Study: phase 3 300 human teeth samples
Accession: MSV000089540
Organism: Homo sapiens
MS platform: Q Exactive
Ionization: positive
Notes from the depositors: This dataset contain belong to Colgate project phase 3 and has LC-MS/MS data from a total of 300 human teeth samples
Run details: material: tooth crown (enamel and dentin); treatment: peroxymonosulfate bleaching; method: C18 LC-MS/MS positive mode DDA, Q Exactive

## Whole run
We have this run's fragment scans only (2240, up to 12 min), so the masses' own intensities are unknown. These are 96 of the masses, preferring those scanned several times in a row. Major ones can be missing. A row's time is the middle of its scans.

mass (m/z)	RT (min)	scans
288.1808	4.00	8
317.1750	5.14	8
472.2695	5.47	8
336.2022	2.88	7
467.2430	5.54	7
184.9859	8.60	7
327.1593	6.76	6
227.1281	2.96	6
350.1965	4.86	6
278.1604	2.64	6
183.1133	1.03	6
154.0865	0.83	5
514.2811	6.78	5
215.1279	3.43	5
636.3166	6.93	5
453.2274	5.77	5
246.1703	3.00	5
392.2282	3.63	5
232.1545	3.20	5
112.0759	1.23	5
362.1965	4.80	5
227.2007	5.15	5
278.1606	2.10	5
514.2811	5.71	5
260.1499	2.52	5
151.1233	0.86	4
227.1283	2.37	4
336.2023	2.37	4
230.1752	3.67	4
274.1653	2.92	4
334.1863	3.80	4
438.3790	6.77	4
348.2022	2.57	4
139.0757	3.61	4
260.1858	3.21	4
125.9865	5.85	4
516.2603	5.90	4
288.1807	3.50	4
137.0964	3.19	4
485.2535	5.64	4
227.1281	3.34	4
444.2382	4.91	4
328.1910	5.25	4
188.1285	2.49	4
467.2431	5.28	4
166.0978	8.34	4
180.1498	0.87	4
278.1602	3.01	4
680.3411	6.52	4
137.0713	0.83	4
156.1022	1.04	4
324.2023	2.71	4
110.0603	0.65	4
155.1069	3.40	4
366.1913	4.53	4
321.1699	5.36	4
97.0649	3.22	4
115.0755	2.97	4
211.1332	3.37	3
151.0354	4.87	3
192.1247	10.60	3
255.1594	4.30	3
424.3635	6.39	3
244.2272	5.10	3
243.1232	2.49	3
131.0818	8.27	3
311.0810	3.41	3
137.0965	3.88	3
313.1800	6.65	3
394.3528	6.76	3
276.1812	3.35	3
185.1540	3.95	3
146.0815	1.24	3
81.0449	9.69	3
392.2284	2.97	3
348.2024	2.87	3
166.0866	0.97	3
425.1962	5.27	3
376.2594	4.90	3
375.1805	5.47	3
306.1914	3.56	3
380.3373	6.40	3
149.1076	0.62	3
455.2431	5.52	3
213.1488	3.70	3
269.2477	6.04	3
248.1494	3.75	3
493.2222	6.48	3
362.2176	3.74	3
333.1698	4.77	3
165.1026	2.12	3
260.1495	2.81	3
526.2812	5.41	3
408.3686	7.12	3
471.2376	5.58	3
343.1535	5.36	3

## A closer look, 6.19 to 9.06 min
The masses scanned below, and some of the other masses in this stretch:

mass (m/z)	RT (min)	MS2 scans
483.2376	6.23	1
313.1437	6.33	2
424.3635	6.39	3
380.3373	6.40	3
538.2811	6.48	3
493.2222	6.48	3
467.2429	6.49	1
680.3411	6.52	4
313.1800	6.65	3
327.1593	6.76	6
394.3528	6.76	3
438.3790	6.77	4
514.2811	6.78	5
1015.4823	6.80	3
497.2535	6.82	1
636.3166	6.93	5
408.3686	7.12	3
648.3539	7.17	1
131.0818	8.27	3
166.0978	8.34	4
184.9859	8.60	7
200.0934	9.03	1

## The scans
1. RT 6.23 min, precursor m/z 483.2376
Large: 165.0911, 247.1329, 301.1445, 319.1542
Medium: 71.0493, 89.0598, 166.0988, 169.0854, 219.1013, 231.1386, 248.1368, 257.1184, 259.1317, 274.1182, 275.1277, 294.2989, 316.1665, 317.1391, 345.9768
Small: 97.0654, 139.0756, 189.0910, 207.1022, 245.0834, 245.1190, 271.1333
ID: Fragments with one fitting formula: 89.0598 C4H9O2+, 71.0493 C4H7O+. No confident formula. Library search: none.

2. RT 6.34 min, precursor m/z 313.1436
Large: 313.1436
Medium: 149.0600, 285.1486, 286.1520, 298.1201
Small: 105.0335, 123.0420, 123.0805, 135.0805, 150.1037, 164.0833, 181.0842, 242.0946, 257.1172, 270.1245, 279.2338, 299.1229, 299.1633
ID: Composition C19H21O4+; not identified further.
Assigned peaks:
m/z 105.0335 C7H5O+
m/z 135.0805 C9H11O+
m/z 149.0600 C9H9O2+
m/z 257.1172 C16H17O3+ loss of C3H4O
m/z 285.1486 C18H21O3+ loss of CO
m/z 298.1201 C18H18O4+•
m/z 313.1436 C19H21O4+ (precursor)
Candidates for C19H20O4 [M+H]+, with the chance of each:
CC1=C(C)C(=O)C(CC2=C(C)C(=O)C(C)=C(C)C2=O)=C(C)C1=O 0.17
not listed 0.83

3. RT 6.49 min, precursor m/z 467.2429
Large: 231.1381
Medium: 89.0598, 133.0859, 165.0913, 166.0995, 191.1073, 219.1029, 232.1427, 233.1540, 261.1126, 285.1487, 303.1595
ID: Fragments with one fitting formula: 133.0859 C6H13O3+, 89.0598 C4H9O2+. Often a marker: 89.0598 (polyethylene glycol unit); isomers are possible. No confident formula. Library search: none.

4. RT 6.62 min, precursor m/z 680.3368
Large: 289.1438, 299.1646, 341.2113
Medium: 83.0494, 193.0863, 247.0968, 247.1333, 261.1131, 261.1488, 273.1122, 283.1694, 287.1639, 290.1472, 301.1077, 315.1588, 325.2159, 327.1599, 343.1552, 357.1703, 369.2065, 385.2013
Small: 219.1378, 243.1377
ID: Fragments with one fitting formula: 83.0494 C5H7O+. Ranked ion formulas (unconfirmed): C45H46NO5+, score 0.17; C37H50N3O7S+, score 0.11. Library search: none.

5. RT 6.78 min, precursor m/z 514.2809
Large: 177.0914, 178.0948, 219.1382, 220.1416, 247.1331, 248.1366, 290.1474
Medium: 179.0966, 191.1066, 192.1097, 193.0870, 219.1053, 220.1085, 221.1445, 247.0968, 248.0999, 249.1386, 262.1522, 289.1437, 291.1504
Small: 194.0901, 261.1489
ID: Likely C=C(C)C(=O)OCCOCCOc1ccc(C(C)(C)c2ccc(OCCOC(=O)C(=C)C)cc2)cc1 or a close isomer (C29H36O7, [M+NH4]+). A better scan would help confirm this.
Assigned peaks:
m/z 177.0914 C11H13O2+
m/z 191.1066 C12H15O2+
m/z 193.0870 C11H13O3+
m/z 219.1053 C16H13N+•
m/z 219.1382 C14H19O2+
m/z 247.0968 C14H15O4+
m/z 247.1331 C15H19O3+
m/z 261.1489 C16H21O3+
m/z 289.1437 C17H21O4+
Candidates for C29H36O7 [M+NH4]+, with the chance of each:
C=C(C)C(=O)OCCOCCOc1ccc(C(C)(C)c2ccc(OCCOC(=O)C(=C)C)cc2)cc1 0.36
not listed 0.64

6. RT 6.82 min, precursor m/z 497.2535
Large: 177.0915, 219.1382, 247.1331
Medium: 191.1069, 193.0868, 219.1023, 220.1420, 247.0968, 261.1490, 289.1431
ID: Appears at about the same time as scan 5, and together they fit one molecule, C29H36O7, as [M+NH4]+ there and [M+H]+ here. That would make the ion C29H37O7+.
Assigned peaks:
m/z 177.0915 C11H13O2+
m/z 191.1069 C12H15O2+
m/z 193.0868 C11H13O3+
m/z 219.1023 C13H15O3+
m/z 219.1382 C14H19O2+
m/z 247.0968 C14H15O4+
m/z 247.1331 C15H19O3+
m/z 261.1490 C16H21O3+
m/z 289.1431 C17H21O4+

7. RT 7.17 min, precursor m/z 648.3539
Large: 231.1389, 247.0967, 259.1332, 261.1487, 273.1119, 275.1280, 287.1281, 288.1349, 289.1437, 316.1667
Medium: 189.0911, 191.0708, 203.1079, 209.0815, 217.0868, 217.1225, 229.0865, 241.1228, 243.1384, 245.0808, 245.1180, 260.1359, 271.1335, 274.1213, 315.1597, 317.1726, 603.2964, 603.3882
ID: Precursor loses C2H7N to 603.2964. Ranked ion formulas (unconfirmed): C38H50NO8+, score 0.58. Assuming C38H50NO8+: assigned ions: 603.2964 C36H43O8+, 315.1597 C19H23O4+, 289.1437 C17H21O4+, 287.1281 C17H19O4+, 275.1280 C16H19O4+, 273.1119 C16H17O4+, 271.1335 C17H19O3+, 261.1487 C16H21O3+, 259.1332 C16H19O3+, 247.0967 C14H15O4+, 245.1180 C15H17O3+, 245.0808 C14H13O4+, 243.1384 C16H19O2+, 241.1228 C16H17O2+, 231.1389 C15H19O2+, 229.0865 C14H13O3+, 217.1225 C14H17O2+, 217.0868 C13H13O3+, 209.0815 C11H13O4+, 203.1079 C13H15O2+, 191.0708 C11H11O3+, 189.0911 C12H13O2+. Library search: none.

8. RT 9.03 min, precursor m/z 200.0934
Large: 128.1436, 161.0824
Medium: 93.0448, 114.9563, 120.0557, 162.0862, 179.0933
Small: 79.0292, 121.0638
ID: Ranked ion formulas (unconfirmed): C10H10N5+, score 0.86. Assuming C10H10N5+: peaks explained: 161.0824 C8H9N4+, 120.0557 C6H6N3+, 93.0448 C5H5N2+, 79.0292 C4H3N2+. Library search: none.

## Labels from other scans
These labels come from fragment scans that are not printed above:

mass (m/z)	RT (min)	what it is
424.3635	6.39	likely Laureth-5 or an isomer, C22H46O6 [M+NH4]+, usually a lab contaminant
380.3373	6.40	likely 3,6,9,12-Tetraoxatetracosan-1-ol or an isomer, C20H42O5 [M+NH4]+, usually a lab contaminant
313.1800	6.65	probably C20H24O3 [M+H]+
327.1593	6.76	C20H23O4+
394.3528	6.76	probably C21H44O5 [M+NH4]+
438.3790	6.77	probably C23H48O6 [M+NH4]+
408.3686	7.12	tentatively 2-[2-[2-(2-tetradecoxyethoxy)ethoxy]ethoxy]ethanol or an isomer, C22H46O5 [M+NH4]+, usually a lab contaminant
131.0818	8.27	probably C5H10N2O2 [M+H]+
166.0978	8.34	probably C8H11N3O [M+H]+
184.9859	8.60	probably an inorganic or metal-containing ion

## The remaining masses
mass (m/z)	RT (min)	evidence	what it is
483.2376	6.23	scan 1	no label
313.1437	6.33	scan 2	C19H21O4+
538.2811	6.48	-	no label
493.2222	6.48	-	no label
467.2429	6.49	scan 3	no label
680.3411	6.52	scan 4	no label
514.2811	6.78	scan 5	likely C=C(C)C(=O)OCCOCCOc1ccc(C(C)(C)c2ccc(OCCOC(=O)C(=C)C)cc2)cc1 or an isomer, C29H36O7 [M+NH4]+, usually a lab contaminant
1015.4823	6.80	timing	probably [2M+Na]+ of the molecule that gives 514.2811 (C29H36O7), usually a lab contaminant
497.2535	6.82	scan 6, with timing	probably [M+H]+ of the molecule that gives 514.2811 (C29H36O7), usually a lab contaminant
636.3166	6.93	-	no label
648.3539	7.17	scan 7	no label
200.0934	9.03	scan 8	no label

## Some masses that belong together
- At 6.78 min, 3 masses probably come from one molecule, likely C=C(C)C(=O)OCCOCCOc1ccc(C(C)(C)c2ccc(OCCOC(=O)C(=C)C)cc2)cc1 or an isomer (C29H36O7), usually a lab contaminant: 514.2811 [M+NH4]+, 497.2535 [M+H]+ and 1015.4823 [2M+Na]+.